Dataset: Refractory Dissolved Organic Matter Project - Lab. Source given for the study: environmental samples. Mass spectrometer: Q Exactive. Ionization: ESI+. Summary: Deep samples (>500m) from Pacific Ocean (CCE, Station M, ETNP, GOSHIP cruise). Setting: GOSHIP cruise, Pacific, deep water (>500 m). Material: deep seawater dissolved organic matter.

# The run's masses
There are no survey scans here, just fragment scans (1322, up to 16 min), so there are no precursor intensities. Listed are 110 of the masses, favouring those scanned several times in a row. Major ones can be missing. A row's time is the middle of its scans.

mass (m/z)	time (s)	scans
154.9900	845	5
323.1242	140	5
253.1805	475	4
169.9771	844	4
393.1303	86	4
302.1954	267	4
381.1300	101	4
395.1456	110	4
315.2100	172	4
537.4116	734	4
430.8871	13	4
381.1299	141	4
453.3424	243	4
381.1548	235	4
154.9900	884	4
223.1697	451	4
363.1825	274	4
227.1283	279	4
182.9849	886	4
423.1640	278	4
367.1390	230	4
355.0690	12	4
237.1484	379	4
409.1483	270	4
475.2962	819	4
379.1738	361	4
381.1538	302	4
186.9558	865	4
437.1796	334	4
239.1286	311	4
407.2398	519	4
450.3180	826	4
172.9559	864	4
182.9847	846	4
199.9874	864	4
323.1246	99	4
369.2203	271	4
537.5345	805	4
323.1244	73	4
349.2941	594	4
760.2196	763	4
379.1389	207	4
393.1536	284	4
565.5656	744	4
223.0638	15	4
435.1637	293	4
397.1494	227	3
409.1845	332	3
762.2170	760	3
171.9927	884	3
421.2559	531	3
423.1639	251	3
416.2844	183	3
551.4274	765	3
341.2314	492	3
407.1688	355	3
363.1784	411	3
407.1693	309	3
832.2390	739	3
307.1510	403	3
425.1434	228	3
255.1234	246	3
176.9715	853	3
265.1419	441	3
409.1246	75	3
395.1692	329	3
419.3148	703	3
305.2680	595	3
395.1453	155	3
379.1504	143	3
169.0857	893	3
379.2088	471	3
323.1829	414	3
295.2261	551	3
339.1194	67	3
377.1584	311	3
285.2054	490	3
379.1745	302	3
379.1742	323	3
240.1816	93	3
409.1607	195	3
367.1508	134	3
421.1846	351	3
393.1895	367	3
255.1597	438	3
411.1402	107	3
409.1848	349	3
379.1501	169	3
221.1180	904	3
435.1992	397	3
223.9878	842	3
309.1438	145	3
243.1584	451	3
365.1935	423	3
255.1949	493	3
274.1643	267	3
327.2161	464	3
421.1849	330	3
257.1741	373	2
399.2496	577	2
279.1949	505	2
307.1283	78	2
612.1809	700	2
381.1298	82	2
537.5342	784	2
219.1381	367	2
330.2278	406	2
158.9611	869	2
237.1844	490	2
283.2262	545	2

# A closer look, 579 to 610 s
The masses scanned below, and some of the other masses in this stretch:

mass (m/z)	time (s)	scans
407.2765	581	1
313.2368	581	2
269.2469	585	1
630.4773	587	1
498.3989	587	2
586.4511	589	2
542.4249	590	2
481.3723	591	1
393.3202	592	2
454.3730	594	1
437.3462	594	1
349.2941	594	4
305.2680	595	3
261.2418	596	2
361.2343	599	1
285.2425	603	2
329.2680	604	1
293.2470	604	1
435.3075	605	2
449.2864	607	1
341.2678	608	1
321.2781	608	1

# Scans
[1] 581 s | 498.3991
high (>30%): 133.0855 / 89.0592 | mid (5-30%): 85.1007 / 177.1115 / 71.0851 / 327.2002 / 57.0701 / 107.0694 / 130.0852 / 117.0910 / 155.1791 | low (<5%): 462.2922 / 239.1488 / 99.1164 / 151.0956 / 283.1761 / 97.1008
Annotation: Tentatively CCCCCCCCCCCOCCOCCOCCOCCOCCOCCOCCO or a related isomer (C25H52O8, [M+NH4]+). Likely class: Organooxygen compounds.
Peaks:
- 57.0701 C4H9+
- 71.0851 C5H11+
- 85.1007 C6H13+
- 89.0592 C4H9O2+
- 99.1164 C7H15+
- 107.0694 C4H11O3+
- 117.0910 C6H13O2+
- 133.0855 C6H13O3+
- 155.1791 C11H23+
- 177.1115 C8H17O4+
- 239.1488 C10H23O6+
- 327.2002 C14H31O8+

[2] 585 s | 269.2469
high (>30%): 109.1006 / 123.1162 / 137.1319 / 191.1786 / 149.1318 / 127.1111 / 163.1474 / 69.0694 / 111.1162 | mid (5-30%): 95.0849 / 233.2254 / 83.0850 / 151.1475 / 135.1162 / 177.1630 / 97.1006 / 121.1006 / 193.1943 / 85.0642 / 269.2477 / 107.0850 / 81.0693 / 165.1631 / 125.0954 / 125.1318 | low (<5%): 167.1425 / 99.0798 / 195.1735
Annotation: C17H33O2+; most likely C17H32O2 as [M+H]+. No structure assigned.
Peaks:
- 69.0694 C5H9+
- 81.0693 C6H9+
- 83.0850 C6H11+
- 85.0642 C5H9O+
- 95.0849 C7H11+
- 97.1006 C7H13+
- 99.0798 C6H11O+
- 107.0850 C8H11+
- 109.1006 C8H13+
- 111.1162 C8H15+
- 121.1006 C9H13+
- 123.1162 C9H15+
- 125.0954 C8H13O+
- 125.1318 C9H17+
- 127.1111 C8H15O+
- 135.1162 C10H15+
- 137.1319 C10H17+
- 151.1475 C11H19+
- 165.1631 C12H21+
- 167.1425 C11H19O+
- 191.1786 C14H23+
- 193.1943 C14H25+
- 233.2254 C17H29+
- 269.2477 C17H33O2+ precursor
Chance of each structure for C17H32O2 [M+H]+:
- CC(O)CC1C(C)(O)CCC2C(C)(C)CCCC21C: 16%
- other: 84%

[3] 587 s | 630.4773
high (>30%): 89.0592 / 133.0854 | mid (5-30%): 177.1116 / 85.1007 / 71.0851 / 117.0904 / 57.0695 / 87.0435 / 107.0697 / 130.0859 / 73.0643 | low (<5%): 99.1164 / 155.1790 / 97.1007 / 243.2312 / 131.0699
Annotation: Ion formula C31H68NO11+; adduct and structure open. Likely class: Organooxygen compounds.
Peaks:
- 57.0695 C4H9+
- 71.0851 C5H11+
- 73.0643 C4H9O+
- 85.1007 C6H13+
- 87.0435 C4H7O2+
- 89.0592 C4H9O2+
- 97.1007 C7H13+
- 99.1164 C7H15+
- 107.0697 C4H11O3+
- 117.0904 C6H13O2+
- 133.0854 C6H13O3+
- 155.1790 C11H23+
- 177.1116 C8H17O4+

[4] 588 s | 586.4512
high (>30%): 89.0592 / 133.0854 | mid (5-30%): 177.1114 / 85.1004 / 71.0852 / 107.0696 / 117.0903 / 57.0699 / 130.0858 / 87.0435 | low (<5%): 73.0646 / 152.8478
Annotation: Tentatively CCCCCCCCCCCOCCOCCOCCOCCOCCOCCOCCOCCOCCO or a related isomer (C29H60O10, [M+NH4]+). Likely class: Organooxygen compounds.
Peaks:
- 57.0699 C4H9+
- 71.0852 C5H11+
- 85.1004 C6H13+
- 87.0435 C4H7O2+
- 89.0592 C4H9O2+
- 107.0696 C4H11O3+
- 117.0903 C6H13O2+
- 133.0854 C6H13O3+
- 177.1114 C8H17O4+

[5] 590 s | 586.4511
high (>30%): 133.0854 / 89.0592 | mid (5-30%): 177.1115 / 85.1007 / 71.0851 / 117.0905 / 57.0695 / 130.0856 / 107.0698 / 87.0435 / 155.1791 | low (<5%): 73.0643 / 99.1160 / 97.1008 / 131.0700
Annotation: Ion formula C29H64NO10+; adduct and structure open. Likely class: Organooxygen compounds.
Peaks:
- 57.0695 C4H9+
- 71.0851 C5H11+
- 73.0643 C4H9O+
- 85.1007 C6H13+
- 87.0435 C4H7O2+
- 89.0592 C4H9O2+
- 107.0698 C4H11O3+
- 117.0905 C6H13O2+
- 133.0854 C6H13O3+
- 155.1791 C11H23+
- 177.1115 C8H17O4+

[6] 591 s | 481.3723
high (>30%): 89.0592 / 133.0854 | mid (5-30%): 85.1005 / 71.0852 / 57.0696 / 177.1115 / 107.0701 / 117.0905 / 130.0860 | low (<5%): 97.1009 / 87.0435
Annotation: Comes out with scan 1, and the two masses fit one molecule, C25H52O8, as [M+NH4]+ there and [M+H]+ here. The ion is then C25H53O8+.
Peaks:
- 57.0696 C4H9+
- 71.0852 C5H11+
- 85.1005 C6H13+
- 89.0592 C4H9O2+
- 97.1009 C7H13+
- 107.0701 C4H11O3+
- 117.0905 C6H13O2+
- 133.0854 C6H13O3+
- 177.1115 C8H17O4+

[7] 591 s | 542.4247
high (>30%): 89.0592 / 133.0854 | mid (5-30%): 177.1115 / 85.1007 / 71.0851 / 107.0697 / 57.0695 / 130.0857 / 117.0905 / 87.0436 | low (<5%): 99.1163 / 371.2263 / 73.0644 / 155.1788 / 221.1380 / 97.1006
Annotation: Ion formula C27H60NO9+; adduct and structure open. Likely class: Organooxygen compounds.
Peaks:
- 57.0695 C4H9+
- 71.0851 C5H11+
- 73.0644 C4H9O+
- 85.1007 C6H13+
- 87.0436 C4H7O2+
- 89.0592 C4H9O2+
- 99.1163 C7H15+
- 107.0697 C4H11O3+
- 117.0905 C6H13O2+
- 133.0854 C6H13O3+
- 177.1115 C8H17O4+
- 371.2263 C16H35O9+

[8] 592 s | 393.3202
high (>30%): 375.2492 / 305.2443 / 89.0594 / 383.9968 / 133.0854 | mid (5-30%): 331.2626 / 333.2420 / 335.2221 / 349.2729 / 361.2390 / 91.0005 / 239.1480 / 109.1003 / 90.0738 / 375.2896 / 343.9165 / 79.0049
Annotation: Ion formula C21H45O6+; adduct and structure open. A better scan would help confirm this.

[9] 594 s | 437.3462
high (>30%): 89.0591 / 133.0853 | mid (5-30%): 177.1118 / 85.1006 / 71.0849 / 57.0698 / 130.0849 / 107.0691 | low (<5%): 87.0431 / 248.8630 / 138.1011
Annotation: Tentatively CCCCCCCCCCCOCCOCCOCCOCCOCCOCCO or a related isomer (C23H48O7, [M+H]+). Likely class: Organooxygen compounds.
Peaks:
- 57.0698 C4H9+
- 71.0849 C5H11+
- 85.1006 C6H13+
- 87.0431 C4H7O2+
- 89.0591 C4H9O2+
- 107.0691 C4H11O3+
- 133.0853 C6H13O3+
- 177.1118 C8H17O4+

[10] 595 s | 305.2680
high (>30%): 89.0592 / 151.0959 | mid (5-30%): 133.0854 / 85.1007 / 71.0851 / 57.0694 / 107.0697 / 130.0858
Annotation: [M+H]+ of C17H36O4; probably 2-[2-(2-undecoxyethoxy)ethoxy]ethanol, CCCCCCCCCCCOCCOCCOCCO or a near isomer. Likely class: Organooxygen compounds.
Peaks:
- 57.0694 C4H9+
- 71.0851 C5H11+
- 85.1007 C6H13+
- 107.0697 C4H11O3+
- 151.0959 C6H15O4+

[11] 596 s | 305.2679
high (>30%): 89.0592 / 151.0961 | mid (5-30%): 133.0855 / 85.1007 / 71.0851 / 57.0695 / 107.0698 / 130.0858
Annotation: [M+H]+ of C17H36O4; probably 2-[2-(2-undecoxyethoxy)ethoxy]ethanol, CCCCCCCCCCCOCCOCCOCCO or a near isomer. Likely class: Organooxygen compounds.
Peaks:
- 57.0695 C4H9+
- 71.0851 C5H11+
- 85.1007 C6H13+
- 107.0698 C4H11O3+
- 151.0961 C6H15O4+

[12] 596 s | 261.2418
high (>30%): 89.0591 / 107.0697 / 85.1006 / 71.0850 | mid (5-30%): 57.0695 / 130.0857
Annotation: [M+H]+ of C15H32O3; probably 2-(2-undecoxyethoxy)ethanol, CCCCCCCCCCCOCCOCCO or a near isomer. Likely class: Organooxygen compounds.
Peaks:
- 57.0695 C4H9+
- 71.0850 C5H11+
- 85.1006 C6H13+
- 107.0697 C4H11O3+

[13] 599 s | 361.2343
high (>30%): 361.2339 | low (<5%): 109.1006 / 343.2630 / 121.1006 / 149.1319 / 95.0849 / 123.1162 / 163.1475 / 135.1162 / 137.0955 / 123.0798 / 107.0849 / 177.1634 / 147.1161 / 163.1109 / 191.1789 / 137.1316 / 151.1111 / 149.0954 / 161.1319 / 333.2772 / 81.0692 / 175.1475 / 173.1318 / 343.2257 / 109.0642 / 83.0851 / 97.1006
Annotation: Best ion formula, uncertain: C20H34NaO4+. Likely class: Prenol lipids.
Peaks:
- 81.0692 C6H9+
- 83.0851 C6H11+
- 95.0849 C7H11+
- 97.1006 C7H13+
- 107.0849 C8H11+
- 109.0642 C7H9O+
- 109.1006 C8H13+
- 121.1006 C9H13+
- 123.0798 C8H11O+
- 123.1162 C9H15+
- 135.1162 C10H15+
- 137.0955 C9H13O+
- 137.1316 C10H17+
- 147.1161 C11H15+
- 149.0954 C10H13O+
- 149.1319 C11H17+
- 151.1111 C10H15O+
- 161.1319 C12H17+
- 163.1109 C11H15O+
- 163.1475 C12H19+
- 173.1318 C13H17+
- 175.1475 C13H19+
- 177.1634 C13H21+
- 191.1789 C14H23+
- 361.2339 C20H34NaO4+ precursor

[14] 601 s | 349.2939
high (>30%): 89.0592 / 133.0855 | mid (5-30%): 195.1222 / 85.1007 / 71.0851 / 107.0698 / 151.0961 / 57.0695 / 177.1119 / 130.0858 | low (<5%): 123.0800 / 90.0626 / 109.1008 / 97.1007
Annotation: C19H41O5+; most likely C19H40O5 as [M+H]+. No structure assigned. Likely class: Organooxygen compounds.
Peaks:
- 57.0695 C4H9+
- 71.0851 C5H11+
- 85.1007 C6H13+
- 107.0698 C4H11O3+
- 123.0800 C8H11O+
- 151.0961 C6H15O4+
- 195.1222 C8H19O5+

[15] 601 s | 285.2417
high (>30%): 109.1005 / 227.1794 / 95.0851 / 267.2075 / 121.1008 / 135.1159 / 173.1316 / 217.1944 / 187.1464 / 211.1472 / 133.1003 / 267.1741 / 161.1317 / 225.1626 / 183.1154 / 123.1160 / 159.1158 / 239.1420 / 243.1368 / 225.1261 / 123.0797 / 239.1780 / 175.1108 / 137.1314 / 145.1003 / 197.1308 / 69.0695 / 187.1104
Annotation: Best ion formula, uncertain: C17H33O3+.

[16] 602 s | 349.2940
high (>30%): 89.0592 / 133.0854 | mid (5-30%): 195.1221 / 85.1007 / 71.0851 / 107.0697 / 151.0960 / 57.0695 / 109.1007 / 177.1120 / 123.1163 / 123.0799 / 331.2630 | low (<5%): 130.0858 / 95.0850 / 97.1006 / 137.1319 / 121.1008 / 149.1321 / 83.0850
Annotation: Tentatively 2-[2-[2-(2-undecoxyethoxy)ethoxy]ethoxy]ethanol, CCCCCCCCCCCOCCOCCOCCOCCO or a related isomer (C19H40O5, [M+H]+). Likely class: Organooxygen compounds.
Peaks:
- 57.0695 C4H9+
- 71.0851 C5H11+
- 85.1007 C6H13+
- 95.0850 C7H11+
- 97.1006 C7H13+
- 107.0697 C4H11O3+
- 109.1007 C8H13+
- 123.0799 C8H11O+
- 123.1163 C9H15+
- 151.0960 C6H15O4+
- 195.1221 C8H19O5+
Chance of each structure for C19H40O5 [M+H]+:
- 2-[2-[2-(2-undecoxyethoxy)ethoxy]ethoxy]ethanol, CCCCCCCCCCCOCCOCCOCCOCCO: 40%
- other: 60%

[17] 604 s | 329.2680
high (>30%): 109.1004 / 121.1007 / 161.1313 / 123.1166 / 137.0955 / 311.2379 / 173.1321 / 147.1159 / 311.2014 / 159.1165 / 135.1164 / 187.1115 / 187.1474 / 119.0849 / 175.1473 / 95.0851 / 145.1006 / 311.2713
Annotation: Best ion formula, uncertain: C19H37O4+.
Peaks:
- 95.0851 C7H11+
- 109.1004 C8H13+
- 119.0849 C9H11+
- 121.1007 C9H13+
- 123.1166 C9H15+
- 135.1164 C10H15+
- 137.0955 C9H13O+
- 145.1006 C11H13+
- 147.1159 C11H15+
- 159.1165 C12H15+
- 161.1313 C12H17+
- 173.1321 C13H17+
- 175.1473 C13H19+

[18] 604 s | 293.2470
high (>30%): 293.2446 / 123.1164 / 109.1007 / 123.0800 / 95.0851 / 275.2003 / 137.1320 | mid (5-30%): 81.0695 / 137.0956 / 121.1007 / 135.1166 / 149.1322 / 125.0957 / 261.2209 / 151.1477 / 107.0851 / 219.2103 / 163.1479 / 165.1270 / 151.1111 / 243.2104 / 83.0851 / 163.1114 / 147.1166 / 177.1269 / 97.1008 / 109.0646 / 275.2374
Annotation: A weak lead: FA 18:3 methyl ester, C19H32O2, [M+H]+.
Peaks:
- 81.0695 C6H9+
- 83.0851 C6H11+
- 95.0851 C7H11+
- 97.1008 C7H13+
- 107.0851 C8H11+
- 109.0646 C7H9O+
- 109.1007 C8H13+
- 121.1007 C9H13+
- 123.0800 C8H11O+
- 123.1164 C9H15+
- 125.0957 C8H13O+
- 135.1166 C10H15+
- 137.0956 C9H13O+
- 137.1320 C10H17+
- 147.1166 C11H15+
- 149.1322 C11H17+
- 151.1111 C10H15O+
- 151.1477 C11H19+
- 163.1114 C11H15O+
- 163.1479 C12H19+
- 165.1270 C11H17O+
- 177.1269 C12H17O+
- 219.2103 C16H27+
- 243.2104 C18H27+
- 261.2209 C18H29O+
- 293.2446 C19H33O2+ precursor

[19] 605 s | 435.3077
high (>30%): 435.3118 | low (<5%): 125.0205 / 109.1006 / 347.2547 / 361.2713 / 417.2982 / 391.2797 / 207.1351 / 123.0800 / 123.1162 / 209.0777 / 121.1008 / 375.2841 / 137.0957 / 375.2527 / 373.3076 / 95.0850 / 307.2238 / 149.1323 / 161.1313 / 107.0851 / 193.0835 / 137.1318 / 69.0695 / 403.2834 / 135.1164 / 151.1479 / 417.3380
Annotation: Small ions: 161.1313 C12H17+, 151.1479 C11H19+, 149.1323 C11H17+, 137.1318 C10H17+, 137.0957 C9H13O+, 135.1164 C10H15+, 123.1162 C9H15+, 123.0800 C8H11O+, 121.1008 C9H13+, 109.1006 C8H13+, 107.0851 C8H11+, 95.0850 C7H11+, 69.0695 C5H9+. Formula: undetermined. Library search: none.

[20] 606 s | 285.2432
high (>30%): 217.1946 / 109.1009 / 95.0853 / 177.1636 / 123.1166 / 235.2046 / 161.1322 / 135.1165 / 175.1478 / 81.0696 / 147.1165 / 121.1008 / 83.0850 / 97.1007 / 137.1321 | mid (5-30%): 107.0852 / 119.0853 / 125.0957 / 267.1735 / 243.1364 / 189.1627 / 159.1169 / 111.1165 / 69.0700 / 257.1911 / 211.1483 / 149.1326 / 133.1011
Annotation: Ion formula C17H33O3+; adduct and structure open.
Peaks:
- 69.0700 C5H9+
- 81.0696 C6H9+
- 83.0850 C6H11+
- 95.0853 C7H11+
- 97.1007 C7H13+
- 107.0852 C8H11+
- 109.1009 C8H13+
- 111.1165 C8H15+
- 119.0853 C9H11+
- 121.1008 C9H13+
- 123.1166 C9H15+
- 125.0957 C8H13O+
- 133.1011 C10H13+
- 135.1165 C10H15+
- 137.1321 C10H17+
- 147.1165 C11H15+
- 149.1326 C11H17+
- 189.1627 C14H21+
- 217.1946 C16H25+
- 235.2046 C16H27O+

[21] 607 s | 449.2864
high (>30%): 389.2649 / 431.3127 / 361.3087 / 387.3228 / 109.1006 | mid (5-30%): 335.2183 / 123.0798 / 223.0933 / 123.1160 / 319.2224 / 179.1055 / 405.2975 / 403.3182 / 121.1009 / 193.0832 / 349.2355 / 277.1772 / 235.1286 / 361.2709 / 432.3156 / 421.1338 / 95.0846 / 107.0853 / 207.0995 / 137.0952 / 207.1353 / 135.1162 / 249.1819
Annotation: Mass differences fit C2H4O2 to 389.2649. Small ions: 137.0952 C9H13O+, 135.1162 C10H15+, 123.1160 C9H15+, 123.0798 C8H11O+, 121.1009 C9H13+, 109.1006 C8H13+, 107.0853 C8H11+, 95.0846 C7H11+. Formula: undetermined. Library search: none.

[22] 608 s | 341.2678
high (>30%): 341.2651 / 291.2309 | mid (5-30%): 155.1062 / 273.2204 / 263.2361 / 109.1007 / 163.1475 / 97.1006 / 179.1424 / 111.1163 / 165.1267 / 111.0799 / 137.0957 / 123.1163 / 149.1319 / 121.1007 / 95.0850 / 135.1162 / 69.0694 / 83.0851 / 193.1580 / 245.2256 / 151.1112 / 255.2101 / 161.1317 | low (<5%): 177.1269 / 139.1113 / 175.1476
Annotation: Ion formula C20H37O4+; adduct and structure open.
Peaks:
- 69.0694 C5H9+
- 83.0851 C6H11+
- 95.0850 C7H11+
- 97.1006 C7H13+
- 109.1007 C8H13+
- 111.0799 C7H11O+
- 111.1163 C8H15+
- 121.1007 C9H13+
- 123.1163 C9H15+
- 135.1162 C10H15+
- 137.0957 C9H13O+
- 139.1113 C9H15O+
- 149.1319 C11H17+
- 151.1112 C10H15O+
- 155.1062 C9H15O2+
- 161.1317 C12H17+
- 163.1475 C12H19+
- 165.1267 C11H17O+
- 175.1476 C13H19+
- 177.1269 C12H17O+
- 179.1424 C12H19O+
- 193.1580 C13H21O+
- 245.2256 C18H29+
- 255.2101 C19H27+
- 263.2361 C18H31O+
- 273.2204 C19H29O+
- 291.2309 C19H31O2+
- 341.2651 C20H37O4+ precursor

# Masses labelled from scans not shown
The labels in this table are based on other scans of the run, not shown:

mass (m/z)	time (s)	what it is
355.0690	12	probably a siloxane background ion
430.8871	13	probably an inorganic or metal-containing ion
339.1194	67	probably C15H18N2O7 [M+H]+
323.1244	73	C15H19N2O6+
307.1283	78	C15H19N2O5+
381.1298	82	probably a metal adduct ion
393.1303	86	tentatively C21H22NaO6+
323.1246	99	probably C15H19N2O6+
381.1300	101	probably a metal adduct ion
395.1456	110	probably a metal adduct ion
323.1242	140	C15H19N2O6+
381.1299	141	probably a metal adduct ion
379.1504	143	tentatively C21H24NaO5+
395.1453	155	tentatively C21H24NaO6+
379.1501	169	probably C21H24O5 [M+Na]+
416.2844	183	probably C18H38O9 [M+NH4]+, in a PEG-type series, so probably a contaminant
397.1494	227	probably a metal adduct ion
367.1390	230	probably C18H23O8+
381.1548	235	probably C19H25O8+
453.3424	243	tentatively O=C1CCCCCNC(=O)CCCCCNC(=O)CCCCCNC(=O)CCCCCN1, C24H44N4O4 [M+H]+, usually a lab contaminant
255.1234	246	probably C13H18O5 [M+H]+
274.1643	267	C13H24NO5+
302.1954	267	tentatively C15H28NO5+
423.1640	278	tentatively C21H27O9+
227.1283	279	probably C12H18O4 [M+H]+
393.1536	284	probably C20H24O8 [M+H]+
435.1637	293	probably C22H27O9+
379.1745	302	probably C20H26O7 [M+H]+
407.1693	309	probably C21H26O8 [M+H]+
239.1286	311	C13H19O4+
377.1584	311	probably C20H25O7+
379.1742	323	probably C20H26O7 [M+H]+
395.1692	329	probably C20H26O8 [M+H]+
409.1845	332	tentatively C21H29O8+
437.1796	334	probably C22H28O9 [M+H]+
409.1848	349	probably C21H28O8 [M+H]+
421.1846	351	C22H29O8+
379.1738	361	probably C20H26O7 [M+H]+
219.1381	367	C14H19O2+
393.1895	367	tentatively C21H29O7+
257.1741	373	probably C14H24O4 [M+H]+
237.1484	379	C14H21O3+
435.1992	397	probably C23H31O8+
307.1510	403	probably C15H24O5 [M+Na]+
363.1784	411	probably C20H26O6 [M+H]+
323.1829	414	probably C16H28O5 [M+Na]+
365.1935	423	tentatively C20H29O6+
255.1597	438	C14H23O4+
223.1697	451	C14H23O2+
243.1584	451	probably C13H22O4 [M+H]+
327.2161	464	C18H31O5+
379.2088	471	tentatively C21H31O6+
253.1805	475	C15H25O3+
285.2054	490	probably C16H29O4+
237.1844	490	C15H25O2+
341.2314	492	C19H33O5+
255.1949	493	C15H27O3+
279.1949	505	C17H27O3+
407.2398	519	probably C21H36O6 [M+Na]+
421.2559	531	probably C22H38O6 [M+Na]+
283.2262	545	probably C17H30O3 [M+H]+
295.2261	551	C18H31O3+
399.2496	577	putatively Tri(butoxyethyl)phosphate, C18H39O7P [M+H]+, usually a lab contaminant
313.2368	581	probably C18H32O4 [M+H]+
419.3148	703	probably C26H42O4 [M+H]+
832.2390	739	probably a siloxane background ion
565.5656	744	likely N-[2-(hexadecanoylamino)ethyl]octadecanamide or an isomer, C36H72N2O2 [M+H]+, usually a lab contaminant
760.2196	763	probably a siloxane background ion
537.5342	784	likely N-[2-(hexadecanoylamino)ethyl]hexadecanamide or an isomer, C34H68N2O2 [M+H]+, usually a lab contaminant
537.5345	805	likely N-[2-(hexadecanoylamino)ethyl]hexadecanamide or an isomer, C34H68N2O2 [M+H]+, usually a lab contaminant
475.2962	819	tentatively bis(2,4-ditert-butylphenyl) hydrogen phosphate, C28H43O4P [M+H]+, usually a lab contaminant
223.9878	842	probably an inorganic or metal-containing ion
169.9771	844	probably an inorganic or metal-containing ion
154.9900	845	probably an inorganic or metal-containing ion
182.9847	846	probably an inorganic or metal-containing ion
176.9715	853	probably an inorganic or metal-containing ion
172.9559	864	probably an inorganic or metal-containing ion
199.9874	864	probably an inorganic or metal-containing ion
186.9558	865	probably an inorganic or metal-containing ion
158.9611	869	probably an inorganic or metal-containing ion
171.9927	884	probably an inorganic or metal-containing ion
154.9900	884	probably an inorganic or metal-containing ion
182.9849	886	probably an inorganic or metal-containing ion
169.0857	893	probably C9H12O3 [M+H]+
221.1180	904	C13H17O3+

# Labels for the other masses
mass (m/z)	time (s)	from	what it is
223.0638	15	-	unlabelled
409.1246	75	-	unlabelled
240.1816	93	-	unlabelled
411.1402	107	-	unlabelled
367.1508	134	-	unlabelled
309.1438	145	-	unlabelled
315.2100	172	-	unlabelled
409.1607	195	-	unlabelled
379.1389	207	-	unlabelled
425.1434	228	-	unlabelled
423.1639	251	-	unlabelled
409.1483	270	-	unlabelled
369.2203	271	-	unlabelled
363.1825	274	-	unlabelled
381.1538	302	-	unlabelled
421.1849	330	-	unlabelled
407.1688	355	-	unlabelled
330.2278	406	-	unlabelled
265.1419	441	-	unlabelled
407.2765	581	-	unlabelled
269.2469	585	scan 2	probably C17H32O2 [M+H]+
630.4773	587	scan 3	C31H68NO11+, in a PEG-type series, so probably a contaminant
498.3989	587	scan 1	tentatively CCCCCCCCCCCOCCOCCOCCOCCOCCOCCOCCO or an isomer, C25H52O8 [M+NH4]+, usually a lab contaminant
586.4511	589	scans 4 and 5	tentatively CCCCCCCCCCCOCCOCCOCCOCCOCCOCCOCCOCCOCCO or an isomer, C29H60O10 [M+NH4]+, usually a lab contaminant
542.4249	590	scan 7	C27H60NO9+, in a PEG-type series, so probably a contaminant
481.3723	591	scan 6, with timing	probably [M+H]+ of the molecule that gives 498.3989 (tentatively CCCCCCCCCCCOCCOCCOCCOCCOCCOCCOCCO or an isomer), usually a lab contaminant
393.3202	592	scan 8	probably C21H45O6+, in a PEG-type series, so probably a contaminant
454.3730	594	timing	probably [M+NH4]+ of the molecule that gives 437.3462 (tentatively CCCCCCCCCCCOCCOCCOCCOCCOCCOCCO or an isomer), usually a lab contaminant
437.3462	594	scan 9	tentatively CCCCCCCCCCCOCCOCCOCCOCCOCCOCCO or an isomer, C23H48O7 [M+H]+, usually a lab contaminant
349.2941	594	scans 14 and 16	tentatively 2-[2-[2-(2-undecoxyethoxy)ethoxy]ethoxy]ethanol or an isomer, C19H40O5 [M+H]+, usually a lab contaminant
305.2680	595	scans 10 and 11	likely 2-[2-(2-undecoxyethoxy)ethoxy]ethanol or an isomer, C17H36O4 [M+H]+, usually a lab contaminant
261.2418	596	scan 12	likely 2-(2-undecoxyethoxy)ethanol or an isomer, C15H32O3 [M+H]+, usually a lab contaminant
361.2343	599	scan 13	tentatively C20H34NaO4+
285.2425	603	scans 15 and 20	tentatively C17H33O3+
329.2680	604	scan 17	tentatively C19H37O4+
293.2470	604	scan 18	tentatively FA 18:3 methyl ester, C19H32O2 [M+H]+
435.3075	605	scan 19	unlabelled
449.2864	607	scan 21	unlabelled
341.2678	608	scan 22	C20H37O4+
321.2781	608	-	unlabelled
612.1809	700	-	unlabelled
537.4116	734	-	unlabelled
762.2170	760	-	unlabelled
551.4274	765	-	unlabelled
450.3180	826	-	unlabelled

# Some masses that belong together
- At 587 s, 2 masses probably come from one molecule, tentatively CCCCCCCCCCCOCCOCCOCCOCCOCCOCCOCCO or an isomer (C25H52O8), usually a lab contaminant: 498.3989 [M+NH4]+ and 481.3723 [M+H]+.
- At 594 s, 2 masses probably come from one molecule, tentatively CCCCCCCCCCCOCCOCCOCCOCCOCCOCCO or an isomer (C23H48O7), usually a lab contaminant: 437.3462 [M+H]+ and 454.3730 [M+NH4]+.